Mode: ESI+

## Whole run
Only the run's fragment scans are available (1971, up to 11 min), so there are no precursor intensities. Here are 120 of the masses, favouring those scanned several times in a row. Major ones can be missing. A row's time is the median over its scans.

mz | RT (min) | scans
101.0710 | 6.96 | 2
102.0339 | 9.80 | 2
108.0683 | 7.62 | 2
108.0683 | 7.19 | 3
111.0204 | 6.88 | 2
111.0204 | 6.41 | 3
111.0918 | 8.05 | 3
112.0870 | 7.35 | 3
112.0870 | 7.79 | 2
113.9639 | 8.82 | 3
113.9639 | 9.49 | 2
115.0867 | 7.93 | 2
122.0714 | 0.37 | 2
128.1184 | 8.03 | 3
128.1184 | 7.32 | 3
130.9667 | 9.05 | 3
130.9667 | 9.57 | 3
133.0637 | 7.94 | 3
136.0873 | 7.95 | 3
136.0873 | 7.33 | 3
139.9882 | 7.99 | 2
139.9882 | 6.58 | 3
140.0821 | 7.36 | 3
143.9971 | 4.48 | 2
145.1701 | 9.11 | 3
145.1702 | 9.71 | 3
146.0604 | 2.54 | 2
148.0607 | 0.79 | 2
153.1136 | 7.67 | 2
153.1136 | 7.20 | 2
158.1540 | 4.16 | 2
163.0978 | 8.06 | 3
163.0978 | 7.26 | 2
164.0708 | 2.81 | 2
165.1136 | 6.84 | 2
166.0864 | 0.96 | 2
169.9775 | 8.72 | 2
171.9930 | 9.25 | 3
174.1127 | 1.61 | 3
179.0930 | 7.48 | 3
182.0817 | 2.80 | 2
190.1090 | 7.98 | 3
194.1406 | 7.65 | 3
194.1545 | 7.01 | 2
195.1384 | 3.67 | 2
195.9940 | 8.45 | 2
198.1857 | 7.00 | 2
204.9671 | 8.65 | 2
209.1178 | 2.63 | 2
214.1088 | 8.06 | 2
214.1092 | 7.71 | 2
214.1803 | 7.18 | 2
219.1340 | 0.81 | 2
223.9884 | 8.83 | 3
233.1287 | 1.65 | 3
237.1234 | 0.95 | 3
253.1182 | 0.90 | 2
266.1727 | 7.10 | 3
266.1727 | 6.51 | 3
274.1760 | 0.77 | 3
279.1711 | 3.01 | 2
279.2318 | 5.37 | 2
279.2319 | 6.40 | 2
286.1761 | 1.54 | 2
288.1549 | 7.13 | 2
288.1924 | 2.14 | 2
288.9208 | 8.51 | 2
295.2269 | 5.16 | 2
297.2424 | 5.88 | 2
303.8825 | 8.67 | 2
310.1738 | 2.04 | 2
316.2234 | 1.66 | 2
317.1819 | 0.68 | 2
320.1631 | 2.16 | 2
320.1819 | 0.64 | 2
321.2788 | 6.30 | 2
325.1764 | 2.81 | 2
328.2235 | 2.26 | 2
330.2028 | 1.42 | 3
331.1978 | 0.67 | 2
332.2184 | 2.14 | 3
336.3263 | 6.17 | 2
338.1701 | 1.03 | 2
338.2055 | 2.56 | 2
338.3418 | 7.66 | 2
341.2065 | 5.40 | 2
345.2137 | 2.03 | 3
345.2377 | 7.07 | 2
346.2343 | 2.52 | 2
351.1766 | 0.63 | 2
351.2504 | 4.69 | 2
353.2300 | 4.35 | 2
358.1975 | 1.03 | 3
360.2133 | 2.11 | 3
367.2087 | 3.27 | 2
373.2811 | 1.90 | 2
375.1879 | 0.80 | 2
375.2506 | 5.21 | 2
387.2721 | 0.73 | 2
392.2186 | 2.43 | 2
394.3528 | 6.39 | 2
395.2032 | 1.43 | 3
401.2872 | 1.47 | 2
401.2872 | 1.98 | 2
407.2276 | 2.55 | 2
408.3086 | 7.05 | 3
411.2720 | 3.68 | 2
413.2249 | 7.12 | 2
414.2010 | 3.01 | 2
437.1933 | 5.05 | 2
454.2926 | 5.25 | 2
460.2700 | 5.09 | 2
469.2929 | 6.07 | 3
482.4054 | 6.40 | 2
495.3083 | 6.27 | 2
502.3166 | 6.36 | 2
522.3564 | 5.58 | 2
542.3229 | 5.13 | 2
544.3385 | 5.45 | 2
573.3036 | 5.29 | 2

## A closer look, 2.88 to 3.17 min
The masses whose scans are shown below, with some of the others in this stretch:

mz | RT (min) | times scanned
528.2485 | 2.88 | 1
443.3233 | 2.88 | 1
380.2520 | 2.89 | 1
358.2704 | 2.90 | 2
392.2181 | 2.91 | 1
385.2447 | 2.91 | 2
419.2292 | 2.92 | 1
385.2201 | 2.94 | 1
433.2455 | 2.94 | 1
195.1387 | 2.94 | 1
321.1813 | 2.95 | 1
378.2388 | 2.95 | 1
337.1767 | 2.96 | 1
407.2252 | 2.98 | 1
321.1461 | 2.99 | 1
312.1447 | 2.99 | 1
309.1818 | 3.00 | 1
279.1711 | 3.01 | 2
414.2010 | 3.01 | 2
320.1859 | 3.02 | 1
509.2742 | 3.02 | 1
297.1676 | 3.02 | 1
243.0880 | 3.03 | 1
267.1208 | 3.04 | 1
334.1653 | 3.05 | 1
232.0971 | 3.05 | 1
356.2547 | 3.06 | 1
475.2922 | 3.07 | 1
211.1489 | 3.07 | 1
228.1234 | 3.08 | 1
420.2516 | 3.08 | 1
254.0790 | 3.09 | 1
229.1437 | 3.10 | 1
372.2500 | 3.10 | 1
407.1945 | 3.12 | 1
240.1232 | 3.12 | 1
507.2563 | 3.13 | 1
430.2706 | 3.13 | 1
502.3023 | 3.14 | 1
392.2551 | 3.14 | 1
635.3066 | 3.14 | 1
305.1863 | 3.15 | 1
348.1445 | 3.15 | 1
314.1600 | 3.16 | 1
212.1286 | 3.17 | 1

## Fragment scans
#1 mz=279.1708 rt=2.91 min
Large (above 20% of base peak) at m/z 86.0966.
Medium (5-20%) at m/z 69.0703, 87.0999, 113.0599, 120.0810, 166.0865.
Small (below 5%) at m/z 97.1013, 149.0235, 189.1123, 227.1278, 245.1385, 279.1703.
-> Likely formula C15H22N2O3 ([M+H]+, ion C15H23N2O3+). Class: Carboxylic acids and derivatives.
Peak formulas, by exact mass: 279.1703 = C15H23N2O3+ precursor | 166.0865 = C9H12NO2+ | 120.0810 = C8H10N+ | 113.0599 = C6H9O2+ | 86.0966 = C5H12N+ | 69.0703 = C5H9+
Chance of each structure for C15H22N2O3 [M+H]+: H-Leu-Phe-OH, CC(C)CC(N)C(=O)NC(Cc1ccccc1)C(=O)O 6% | H-Ile-Phe, CCC(C)C(N)C(=O)NC(Cc1ccccc1)C(=O)O 4% | something else 90%

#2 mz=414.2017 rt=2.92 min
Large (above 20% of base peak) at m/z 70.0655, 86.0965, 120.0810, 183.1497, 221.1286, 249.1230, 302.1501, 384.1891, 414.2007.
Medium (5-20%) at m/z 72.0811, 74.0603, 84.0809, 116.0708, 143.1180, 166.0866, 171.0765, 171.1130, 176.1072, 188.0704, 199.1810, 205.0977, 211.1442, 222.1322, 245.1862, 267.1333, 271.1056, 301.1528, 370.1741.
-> Tentatively Phe-Thr-Phe, CC(O)C(NC(=O)C(N)Cc1ccccc1)C(=O)NC(Cc1ccccc1)C(=O)O or a related isomer (C22H27N3O5, [M+H]+).
Peak formulas, by exact mass: 414.2007 = C22H28N3O5+ precursor | 302.1501 = C16H20N3O3+ | 249.1230 = C13H17N2O3+ | 221.1286 = C12H17N2O2+ | 211.1442 = C11H19N2O2+ | 205.0977 = C11H13N2O2+ | 188.0704 = C11H10NO2+ | 183.1497 = C10H19N2O+ | 176.1072 = C11H14NO+ | 171.1130 = C8H15N2O2+ | 171.0765 = C7H11N2O3+ | 166.0866 = C9H12NO2+ | 143.1180 = C7H15N2O+ | 120.0810 = C8H10N+ | 116.0708 = C5H10NO2+ | 86.0965 = C5H12N+ | 84.0809 = C5H10N+ | 74.0603 = C3H8NO+ | 72.0811 = C4H10N+ | 70.0655 = C4H8N+
Chance of each structure for C22H27N3O5 [M+H]+: Phe-Thr-Phe, CC(O)C(NC(=O)C(N)Cc1ccccc1)C(=O)NC(Cc1ccccc1)C(=O)O 11% | Thr-Phe-Phe, CC(O)C(N)C(=O)NC(Cc1ccccc1)C(=O)NC(Cc1ccccc1)C(=O)O 3% | something else 86%

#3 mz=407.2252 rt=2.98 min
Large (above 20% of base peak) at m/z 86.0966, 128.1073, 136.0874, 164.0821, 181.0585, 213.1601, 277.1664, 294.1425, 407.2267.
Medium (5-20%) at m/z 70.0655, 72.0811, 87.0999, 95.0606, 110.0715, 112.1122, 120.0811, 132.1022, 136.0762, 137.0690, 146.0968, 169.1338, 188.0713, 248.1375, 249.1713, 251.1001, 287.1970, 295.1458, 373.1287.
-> Best ion formula, uncertain: C18H32N4NaO5+. Another ion of the same compound would help confirm this.
Peak formulas, by exact mass: 407.2267 = C18H32N4NaO5+ precursor | 294.1425 = C12H21N3NaO4+ | 287.1970 = C14H27N2O4+ | 277.1664 = C14H21N4O2+ | 251.1001 = C10H16N2NaO4+ | 249.1713 = C13H21N4O+ | 248.1375 = C11H19N3NaO2+ | 213.1601 = C11H21N2O2+ | 188.0713 = C11H10NO2+ | 181.0585 = C6H10N2NaO3+ | 169.1338 = C9H17N2O+ | 164.0821 = C8H10N3O+ | 146.0968 = C10H12N+ | 137.0690 = C5H10N2NaO+ | 136.0874 = C7H10N3+ | 136.0762 = C8H10NO+ | 132.1022 = C6H14NO2+ | 128.1073 = C7H14NO+ | 120.0811 = C8H10N+ | 112.1122 = C7H14N+ | 110.0715 = C5H8N3+ | 95.0606 = C5H7N2+ | 86.0966 = C5H12N+ | 72.0811 = C4H10N+ | 70.0655 = C4H8N+

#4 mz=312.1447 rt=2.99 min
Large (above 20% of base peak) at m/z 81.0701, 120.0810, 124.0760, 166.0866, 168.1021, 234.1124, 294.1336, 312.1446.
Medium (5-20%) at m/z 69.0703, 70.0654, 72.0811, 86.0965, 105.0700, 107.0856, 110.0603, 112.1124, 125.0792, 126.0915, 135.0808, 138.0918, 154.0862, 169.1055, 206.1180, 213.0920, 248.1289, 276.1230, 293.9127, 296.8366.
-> Likely formula C15H21NO6 ([M+H]+, ion C15H22NO6+).
Peak formulas, by exact mass: 312.1446 = C15H22NO6+ precursor | 294.1336 = C15H20NO5+ | 276.1230 = C15H18NO4+ | 248.1289 = C14H18NO3+ | 234.1124 = C13H16NO3+ | 213.0920 = C14H13O2+ | 206.1180 = C12H16NO2+ | 168.1021 = C9H14NO2+ | 166.0866 = C9H12NO2+ | 154.0862 = C8H12NO2+ | 138.0918 = C8H12NO+ | 135.0808 = C9H11O+ | 126.0915 = C7H12NO+ | 124.0760 = C7H10NO+ | 120.0810 = C8H10N+ | 112.1124 = C7H14N+ | 110.0603 = C6H8NO+ | 107.0856 = C8H11+ | 105.0700 = C8H9+ | 86.0965 = C5H12N+ | 81.0701 = C6H9+ | 72.0811 = C4H10N+ | 70.0654 = C4H8N+ | 69.0703 = C5H9+

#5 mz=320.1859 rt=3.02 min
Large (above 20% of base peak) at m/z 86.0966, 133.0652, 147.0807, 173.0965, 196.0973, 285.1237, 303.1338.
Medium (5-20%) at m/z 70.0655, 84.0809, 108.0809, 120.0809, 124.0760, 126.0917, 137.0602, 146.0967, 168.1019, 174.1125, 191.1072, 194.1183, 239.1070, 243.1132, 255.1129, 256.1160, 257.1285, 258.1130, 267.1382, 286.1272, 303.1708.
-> Ion formula C18H26NO4+; adduct and structure open.
Peak formulas, by exact mass: 267.1382 = C18H19O2+ | 258.1130 = C15H16NO3+ | 239.1070 = C16H15O2+ | 196.0973 = C10H14NO3+ | 194.1183 = C11H16NO2+ | 191.1072 = C12H15O2+ | 174.1125 = C8H16NO3+ | 173.0965 = C12H13O+ | 168.1019 = C9H14NO2+ | 147.0807 = C10H11O+ | 137.0602 = C8H9O2+ | 133.0652 = C9H9O+

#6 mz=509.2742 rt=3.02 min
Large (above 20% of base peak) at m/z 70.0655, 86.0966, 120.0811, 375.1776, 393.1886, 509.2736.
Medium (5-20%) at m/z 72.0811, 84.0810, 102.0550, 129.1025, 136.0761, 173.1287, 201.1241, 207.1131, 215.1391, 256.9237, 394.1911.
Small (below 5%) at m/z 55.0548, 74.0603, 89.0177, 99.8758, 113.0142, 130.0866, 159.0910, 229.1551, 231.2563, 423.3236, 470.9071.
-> Small ions: 173.1287 C8H17N2O2+, 136.0761 C8H10NO+, 130.0866 C6H12NO2+, 129.1025 C6H13N2O+, 120.0811 C8H10N+, 102.0550 C4H8NO2+, 86.0966 C5H12N+, 84.0810 C5H10N+, 74.0603 C3H8NO+, 72.0811 C4H10N+, 70.0655 C4H8N+, 55.0548 C4H7+. Possible markers: 120.0811 (phenylalanine immonium), 86.0966 (leucine or isoleucine immonium), 84.0810 (lysine or pipecolate immonium).

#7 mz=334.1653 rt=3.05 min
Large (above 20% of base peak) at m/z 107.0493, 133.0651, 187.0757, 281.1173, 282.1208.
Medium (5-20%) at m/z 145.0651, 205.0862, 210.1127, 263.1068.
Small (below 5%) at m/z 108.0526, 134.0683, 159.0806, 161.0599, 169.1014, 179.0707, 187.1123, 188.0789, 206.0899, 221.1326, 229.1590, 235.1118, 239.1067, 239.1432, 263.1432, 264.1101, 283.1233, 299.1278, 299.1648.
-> Likely formula C18H20O5 ([M+NH4]+, ion C18H24NO5+).
Peak formulas, by exact mass: 281.1173 = C18H17O3+ | 263.1068 = C18H15O2+ | 239.1067 = C16H15O2+ | 210.1127 = C11H16NO3+ | 205.0862 = C12H13O3+ | 187.0757 = C12H11O2+ | 161.0599 = C10H9O2+ | 145.0651 = C10H9O+ | 133.0651 = C9H9O+ | 107.0493 = C7H7O+

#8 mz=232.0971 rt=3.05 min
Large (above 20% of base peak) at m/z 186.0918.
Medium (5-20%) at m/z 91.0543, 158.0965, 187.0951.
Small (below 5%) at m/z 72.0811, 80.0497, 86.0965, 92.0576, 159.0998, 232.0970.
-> Likely formula C13H13NO3 ([M+H]+, ion C13H14NO3+).
Peak formulas, by exact mass: 232.0970 = C13H14NO3+ precursor | 186.0918 = C12H12NO+ | 158.0965 = C11H12N+ | 91.0543 = C7H7+

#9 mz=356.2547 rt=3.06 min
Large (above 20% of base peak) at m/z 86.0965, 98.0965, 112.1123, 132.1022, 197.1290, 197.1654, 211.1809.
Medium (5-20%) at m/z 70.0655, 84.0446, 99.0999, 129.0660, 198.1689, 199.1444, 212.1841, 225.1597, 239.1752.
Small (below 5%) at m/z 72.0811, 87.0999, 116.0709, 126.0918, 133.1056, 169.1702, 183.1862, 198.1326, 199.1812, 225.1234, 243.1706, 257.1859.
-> Tentative formulas, best first: C18H34N3O4+, score 0.59. The first would be C18H33N3O4 as [M+H]+. Under C18H34N3O4+: peaks explained: 239.1752 C13H23N2O2+, 225.1597 C12H21N2O2+, 211.1809 C12H23N2O+, 199.1444 C10H19N2O2+, 197.1654 C11H21N2O+, 197.1290 C10H17N2O2+, 183.1862 C11H23N2+, 169.1702 C10H21N2+, 132.1022 C6H14NO2+, 129.0660 C5H9N2O2+, 126.0918 C7H12NO+, 112.1123 C7H14N+, 98.0965 C6H12N+, 86.0965 C5H12N+, 84.0446 C4H6NO+, 70.0655 C4H8N+.

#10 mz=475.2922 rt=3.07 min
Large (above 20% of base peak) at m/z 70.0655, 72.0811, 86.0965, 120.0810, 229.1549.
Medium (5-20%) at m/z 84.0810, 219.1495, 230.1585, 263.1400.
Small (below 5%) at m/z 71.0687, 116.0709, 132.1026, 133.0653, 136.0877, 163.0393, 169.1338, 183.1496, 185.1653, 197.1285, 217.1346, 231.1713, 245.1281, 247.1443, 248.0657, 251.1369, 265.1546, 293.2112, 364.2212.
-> Likely formula C25H38N4O5 ([M+H]+, ion C25H39N4O5+).
Peak formulas, by exact mass: 263.1400 = C14H19N2O3+ | 247.1443 = C14H19N2O2+ | 229.1549 = C11H21N2O3+ | 219.1495 = C13H19N2O+ | 185.1653 = C10H21N2O+ | 183.1496 = C10H19N2O+ | 136.0877 = C7H10N3+ | 120.0810 = C8H10N+ | 86.0965 = C5H12N+ | 84.0810 = C5H10N+ | 72.0811 = C4H10N+ | 70.0655 = C4H8N+
Chance of each structure for C25H38N4O5 [M+H]+: CCC(C)C(NC(=O)C1CCCN1C(=O)C(Cc1ccccc1)NC(=O)C(N)C(C)C)C(=O)O (in silico) 13% | CC(C)CC(NC(=O)C1CCCN1C(=O)C(Cc1ccccc1)NC(=O)C(N)C(C)C)C(=O)O (in silico) 5% | something else 82%

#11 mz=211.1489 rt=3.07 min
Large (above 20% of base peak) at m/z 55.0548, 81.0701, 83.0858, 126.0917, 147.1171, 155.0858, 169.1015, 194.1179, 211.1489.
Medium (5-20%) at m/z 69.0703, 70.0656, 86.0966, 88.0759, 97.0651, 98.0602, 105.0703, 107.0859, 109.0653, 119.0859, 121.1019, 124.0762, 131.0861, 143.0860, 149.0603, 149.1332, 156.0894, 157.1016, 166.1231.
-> Neutral losses: C3H6 to 169.1015, C4H8 to 155.0858, C5H8 to 143.0860. Small ions: 169.1015 C13H13+, 157.1016 C12H13+, 155.0858 C12H11+, 143.0860 C11H11+, 131.0861 C10H11+, 119.0859 C9H11+, 107.0859 C8H11+, 105.0703 C8H9+, 81.0701 C6H9+, 55.0548 C4H7+.

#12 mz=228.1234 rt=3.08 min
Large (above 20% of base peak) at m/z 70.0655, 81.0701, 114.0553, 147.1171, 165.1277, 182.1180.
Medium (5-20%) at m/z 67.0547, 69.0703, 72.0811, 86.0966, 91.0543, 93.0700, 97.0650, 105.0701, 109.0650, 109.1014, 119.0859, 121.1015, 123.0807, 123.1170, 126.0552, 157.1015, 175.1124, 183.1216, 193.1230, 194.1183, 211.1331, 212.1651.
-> Likely formula C11H17NO4 ([M+H]+, ion C11H18NO4+).
Peak formulas, by exact mass: 182.1180 = C10H16NO2+ | 126.0552 = C6H8NO2+ | 123.1170 = C9H15+ | 123.0807 = C8H11O+ | 121.1015 = C9H13+ | 119.0859 = C9H11+ | 114.0553 = C5H8NO2+ | 109.1014 = C8H13+ | 109.0650 = C7H9O+ | 105.0701 = C8H9+ | 97.0650 = C6H9O+ | 93.0700 = C7H9+ | 91.0543 = C7H7+ | 86.0966 = C5H12N+ | 81.0701 = C6H9+ | 72.0811 = C4H10N+ | 70.0655 = C4H8N+ | 69.0703 = C5H9+ | 67.0547 = C5H7+
Chance of each structure for C11H17NO4 [M+H]+: CCC(C)C(C(=O)O)N1C(=O)CC(C)C1=O 20% | something else 80%

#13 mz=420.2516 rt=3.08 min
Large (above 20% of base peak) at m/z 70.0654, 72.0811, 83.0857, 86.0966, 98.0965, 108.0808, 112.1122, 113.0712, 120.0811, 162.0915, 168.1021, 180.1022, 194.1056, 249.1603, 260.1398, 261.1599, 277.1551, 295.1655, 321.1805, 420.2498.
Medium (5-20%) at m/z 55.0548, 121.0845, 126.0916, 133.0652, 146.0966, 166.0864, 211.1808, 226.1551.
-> Small ions: 146.0966 C10H12N+, 126.0916 C7H12NO+, 120.0811 C8H10N+, 113.0712 C5H9N2O+, 112.1122 C7H14N+, 108.0808 C7H10N+, 98.0965 C6H12N+, 86.0966 C5H12N+, 83.0857 C6H11+, 72.0811 C4H10N+, 70.0654 C4H8N+, 55.0548 C4H7+. Possible markers: 120.0811 (phenylalanine immonium), 86.0966 (leucine or isoleucine immonium), 70.0654 (proline immonium).

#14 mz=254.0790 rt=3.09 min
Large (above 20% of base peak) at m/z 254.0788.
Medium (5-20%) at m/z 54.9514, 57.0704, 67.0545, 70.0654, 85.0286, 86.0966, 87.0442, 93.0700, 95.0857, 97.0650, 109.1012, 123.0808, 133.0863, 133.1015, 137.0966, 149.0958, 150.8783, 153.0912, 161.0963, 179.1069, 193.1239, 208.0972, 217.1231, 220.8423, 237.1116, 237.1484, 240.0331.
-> Comes out with scan 8, and together they fit one molecule, C13H13NO3, as [M+H]+ there and [M+Na]+ here. The ion is then C13H13NNaO3+.

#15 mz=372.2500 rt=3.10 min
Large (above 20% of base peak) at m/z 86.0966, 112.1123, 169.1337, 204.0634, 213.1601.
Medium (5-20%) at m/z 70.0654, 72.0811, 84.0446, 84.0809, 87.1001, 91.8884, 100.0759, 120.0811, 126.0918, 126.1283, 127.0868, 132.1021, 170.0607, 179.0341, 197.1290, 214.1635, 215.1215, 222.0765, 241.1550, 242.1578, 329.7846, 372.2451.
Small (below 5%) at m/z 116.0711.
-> Best ion formula, uncertain: C18H34N3O5+. Another ion of the same compound would help confirm this.
Peak formulas, by exact mass: 241.1550 = C12H21N2O3+ | 213.1601 = C11H21N2O2+ | 197.1290 = C10H17N2O2+ | 179.0341 = C9H7O4+ | 170.0607 = C11H8NO+ | 169.1337 = C9H17N2O+ | 132.1021 = C6H14NO2+ | 127.0868 = C6H11N2O+ | 126.1283 = C8H16N+ | 126.0918 = C7H12NO+ | 120.0811 = C8H10N+ | 116.0711 = C5H10NO2+ | 112.1123 = C7H14N+ | 100.0759 = C5H10NO+ | 86.0966 = C5H12N+ | 84.0809 = C5H10N+ | 84.0446 = C4H6NO+ | 72.0811 = C4H10N+ | 70.0654 = C4H8N+

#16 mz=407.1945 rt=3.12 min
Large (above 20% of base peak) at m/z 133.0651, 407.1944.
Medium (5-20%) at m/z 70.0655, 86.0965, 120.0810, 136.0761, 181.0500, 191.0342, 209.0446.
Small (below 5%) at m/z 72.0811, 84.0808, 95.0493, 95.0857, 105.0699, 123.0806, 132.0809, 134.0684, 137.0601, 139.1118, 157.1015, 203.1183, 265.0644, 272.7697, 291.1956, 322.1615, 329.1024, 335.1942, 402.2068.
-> Likely formula C22H28N2O4 ([M+Na]+, ion C22H28N2NaO4+). Another ion of the same compound would help confirm this.
Peak formulas, by exact mass: 407.1944 = C22H28N2NaO4+ precursor | 291.1956 = C18H27O3+ | 209.0446 = C11H8NNaO2+• | 203.1183 = C12H15N2O+ | 191.0342 = C10H7O4+ | 181.0500 = C9H9O4+ | 157.1015 = C12H13+ | 139.1118 = C9H15O+ | 137.0601 = C8H9O2+ | 136.0761 = C8H10NO+ | 133.0651 = C9H9O+ | 132.0809 = C9H10N+ | 123.0806 = C8H11O+ | 120.0810 = C8H10N+ | 105.0699 = C8H9+ | 95.0857 = C7H11+ | 95.0493 = C6H7O+ | 86.0965 = C5H12N+ | 84.0808 = C5H10N+ | 72.0811 = C4H10N+ | 70.0655 = C4H8N+

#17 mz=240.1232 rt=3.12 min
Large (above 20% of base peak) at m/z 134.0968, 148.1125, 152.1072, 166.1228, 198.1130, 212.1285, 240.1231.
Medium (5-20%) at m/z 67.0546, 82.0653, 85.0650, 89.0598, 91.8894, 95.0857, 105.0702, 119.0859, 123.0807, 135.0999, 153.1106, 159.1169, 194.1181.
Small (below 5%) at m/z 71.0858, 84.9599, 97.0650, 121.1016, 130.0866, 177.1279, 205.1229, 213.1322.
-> Ion formula C12H18NO4+; adduct and structure open.
Peak formulas, by exact mass: 240.1231 = C12H18NO4+ precursor | 212.1285 = C11H18NO3+ | 198.1130 = C10H16NO3+ | 194.1181 = C11H16NO2+ | 166.1228 = C10H16NO+ | 152.1072 = C9H14NO+ | 148.1125 = C10H14N+ | 134.0968 = C9H12N+ | 130.0866 = C6H12NO2+ | 123.0807 = C8H11O+ | 121.1016 = C9H13+ | 119.0859 = C9H11+ | 105.0702 = C8H9+ | 97.0650 = C6H9O+ | 95.0857 = C7H11+ | 89.0598 = C4H9O2+ | 85.0650 = C5H9O+ | 82.0653 = C5H8N+ | 71.0858 = C5H11+ | 67.0546 = C5H7+

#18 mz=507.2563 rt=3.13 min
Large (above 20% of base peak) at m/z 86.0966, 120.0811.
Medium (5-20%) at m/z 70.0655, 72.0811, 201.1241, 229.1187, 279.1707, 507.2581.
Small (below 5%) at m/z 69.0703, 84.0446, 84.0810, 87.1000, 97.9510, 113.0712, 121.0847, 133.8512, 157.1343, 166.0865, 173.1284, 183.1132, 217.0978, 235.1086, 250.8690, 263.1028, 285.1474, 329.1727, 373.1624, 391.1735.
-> Small ions: 120.0811 C8H10N+, 86.0966 C5H12N+, 72.0811 C4H10N+, 70.0655 C4H8N+. Possible markers: 120.0811 (phenylalanine immonium), 86.0966 (leucine or isoleucine immonium).

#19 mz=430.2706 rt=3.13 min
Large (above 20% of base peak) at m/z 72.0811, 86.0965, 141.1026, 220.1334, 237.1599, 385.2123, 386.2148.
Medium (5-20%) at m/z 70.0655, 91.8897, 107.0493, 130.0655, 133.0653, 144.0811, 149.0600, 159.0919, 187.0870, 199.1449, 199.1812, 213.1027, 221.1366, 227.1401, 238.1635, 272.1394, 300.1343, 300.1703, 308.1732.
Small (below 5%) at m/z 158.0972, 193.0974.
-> Neutral losses: C2H7N to 385.2123. Small ions: 159.0919 C10H11N2+, 144.0811 C10H10N+, 141.1026 C7H13N2O+, 130.0655 C9H8N+, 107.0493 C7H7O+, 86.0965 C5H12N+, 72.0811 C4H10N+, 70.0655 C4H8N+. Possible markers: 86.0965 (leucine or isoleucine immonium). Tentative formulas, best first: C24H36N3O4+, score 0.50.

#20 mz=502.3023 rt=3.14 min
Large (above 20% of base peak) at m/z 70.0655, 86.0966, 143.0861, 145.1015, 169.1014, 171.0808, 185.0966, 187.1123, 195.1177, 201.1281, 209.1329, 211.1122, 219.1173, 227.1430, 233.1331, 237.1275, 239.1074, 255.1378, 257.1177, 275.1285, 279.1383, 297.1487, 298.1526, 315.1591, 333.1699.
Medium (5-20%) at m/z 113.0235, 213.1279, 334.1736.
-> Ion formula C25H44NO9+; adduct and structure open.
Peak formulas, by exact mass: 275.1285 = C16H19O4+ | 257.1177 = C16H17O3+ | 255.1378 = C17H19O2+ | 239.1074 = C16H15O2+ | 237.1275 = C17H17O+ | 233.1331 = C18H17+ | 227.1430 = C16H19O+ | 219.1173 = C17H15+ | 213.1279 = C15H17O+ | 211.1122 = C15H15O+ | 209.1329 = C16H17+ | 201.1281 = C14H17O+ | 195.1177 = C15H15+ | 187.1123 = C13H15O+ | 185.0966 = C13H13O+ | 171.0808 = C12H11O+ | 169.1014 = C13H13+ | 145.1015 = C11H13+ | 143.0861 = C11H11+ | 113.0235 = C5H5O3+

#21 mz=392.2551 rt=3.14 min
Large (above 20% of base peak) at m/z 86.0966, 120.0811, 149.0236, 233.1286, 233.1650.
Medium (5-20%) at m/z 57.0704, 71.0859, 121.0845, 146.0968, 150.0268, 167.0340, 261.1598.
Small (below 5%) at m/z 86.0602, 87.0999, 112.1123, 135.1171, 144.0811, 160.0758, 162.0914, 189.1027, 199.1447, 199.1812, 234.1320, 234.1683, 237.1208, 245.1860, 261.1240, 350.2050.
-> Likely formula C21H33N3O4 ([M+H]+, ion C21H34N3O4+).
Peak formulas, by exact mass: 261.1598 = C15H21N2O2+ | 261.1240 = C14H17N2O3+ | 233.1650 = C14H21N2O+ | 233.1286 = C13H17N2O2+ | 167.0340 = C8H7O4+ | 149.0236 = C8H5O3+ | 146.0968 = C10H12N+ | 120.0811 = C8H10N+ | 86.0966 = C5H12N+ | 71.0859 = C5H11+ | 57.0704 = C4H9+
Chance of each structure for C21H33N3O4 [M+H]+: Phe-Leu-Ile, CCC(C)C(NC(=O)C(CC(C)C)NC(=O)C(N)Cc1ccccc1)C(=O)O 4% | Phe-Ile-Leu, CCC(C)C(NC(=O)C(N)Cc1ccccc1)C(=O)NC(CC(C)C)C(=O)O 4% | Ile-Phe-Ile, CCC(C)C(N)C(=O)NC(Cc1ccccc1)C(=O)NC(C(=O)O)C(C)CC 4% | Leu-Phe-Leu, CC(C)CC(N)C(=O)NC(Cc1ccccc1)C(=O)NC(CC(C)C)C(=O)O 4% | something else 84%

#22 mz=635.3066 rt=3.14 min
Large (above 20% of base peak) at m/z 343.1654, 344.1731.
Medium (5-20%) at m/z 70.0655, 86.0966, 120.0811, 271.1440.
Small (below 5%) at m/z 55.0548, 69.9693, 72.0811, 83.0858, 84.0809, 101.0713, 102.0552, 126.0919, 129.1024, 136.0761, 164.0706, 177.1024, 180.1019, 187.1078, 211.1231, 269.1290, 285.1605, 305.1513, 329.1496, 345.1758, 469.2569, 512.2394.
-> Best ion formula, uncertain: C34H43N4O8+.
Peak formulas, by exact mass: 344.1731 = C19H24N2O4+• | 343.1654 = C19H23N2O4+ | 271.1440 = C16H19N2O2+ | 120.0811 = C8H10N+ | 86.0966 = C5H12N+ | 70.0655 = C4H8N+

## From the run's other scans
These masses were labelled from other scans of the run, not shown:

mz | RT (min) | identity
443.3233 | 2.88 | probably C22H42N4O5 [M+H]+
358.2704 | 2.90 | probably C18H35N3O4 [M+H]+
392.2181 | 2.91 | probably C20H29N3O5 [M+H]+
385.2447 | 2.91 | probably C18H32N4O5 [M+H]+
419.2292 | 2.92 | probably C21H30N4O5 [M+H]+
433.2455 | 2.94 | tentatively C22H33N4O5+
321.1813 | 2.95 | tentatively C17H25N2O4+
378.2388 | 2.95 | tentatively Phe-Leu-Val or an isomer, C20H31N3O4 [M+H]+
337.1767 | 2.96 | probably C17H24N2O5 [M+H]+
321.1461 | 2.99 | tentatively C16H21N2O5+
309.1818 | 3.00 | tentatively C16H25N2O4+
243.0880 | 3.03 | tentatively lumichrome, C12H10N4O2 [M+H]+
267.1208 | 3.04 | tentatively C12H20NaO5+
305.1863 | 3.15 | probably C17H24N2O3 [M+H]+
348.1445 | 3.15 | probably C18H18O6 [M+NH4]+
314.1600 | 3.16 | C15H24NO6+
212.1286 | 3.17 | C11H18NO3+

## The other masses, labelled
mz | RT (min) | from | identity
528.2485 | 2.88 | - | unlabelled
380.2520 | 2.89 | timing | probably [M+Na]+ of the molecule that gives 358.2704 (C18H35N3O4)
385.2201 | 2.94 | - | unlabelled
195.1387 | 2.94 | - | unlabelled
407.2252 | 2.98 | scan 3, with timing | probably [M+Na]+ of the molecule that gives 385.2447 (C18H32N4O5)
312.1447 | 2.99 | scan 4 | probably C15H21NO6 [M+H]+
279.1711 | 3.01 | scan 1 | probably C15H22N2O3 [M+H]+
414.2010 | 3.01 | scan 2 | tentatively Phe-Thr-Phe or an isomer, C22H27N3O5 [M+H]+
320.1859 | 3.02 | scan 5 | C18H26NO4+
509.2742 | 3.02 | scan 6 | unlabelled
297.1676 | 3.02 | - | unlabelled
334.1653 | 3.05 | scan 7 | probably C18H20O5 [M+NH4]+
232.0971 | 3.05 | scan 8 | probably C13H13NO3 [M+H]+
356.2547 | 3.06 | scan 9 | unlabelled
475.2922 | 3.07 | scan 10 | probably C25H38N4O5 [M+H]+
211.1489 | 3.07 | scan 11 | unlabelled
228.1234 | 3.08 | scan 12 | probably C11H17NO4 [M+H]+
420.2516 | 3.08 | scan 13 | unlabelled
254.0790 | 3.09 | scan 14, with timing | probably [M+Na]+ of the molecule that gives 232.0971 (C13H13NO3)
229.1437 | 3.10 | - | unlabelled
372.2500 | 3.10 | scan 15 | tentatively C18H34N3O5+
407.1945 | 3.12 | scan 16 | probably C22H28N2O4 [M+Na]+
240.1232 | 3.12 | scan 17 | C12H18NO4+
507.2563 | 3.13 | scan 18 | unlabelled
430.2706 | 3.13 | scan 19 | unlabelled
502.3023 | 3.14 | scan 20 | C25H44NO9+
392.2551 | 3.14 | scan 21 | probably C21H33N3O4 [M+H]+
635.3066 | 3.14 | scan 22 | tentatively C34H43N4O8+

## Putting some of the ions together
- At 2.90 min, 2 masses probably come from one molecule, C18H35N3O4: 358.2704 [M+H]+ and 380.2520 [M+Na]+.
- At 2.91 min, 2 masses probably come from one molecule, C18H32N4O5: 385.2447 [M+H]+ and 407.2252 [M+Na]+.
- At 3.05 min, 2 masses probably come from one molecule, C13H13NO3: 232.0971 [M+H]+ and 254.0790 [M+Na]+.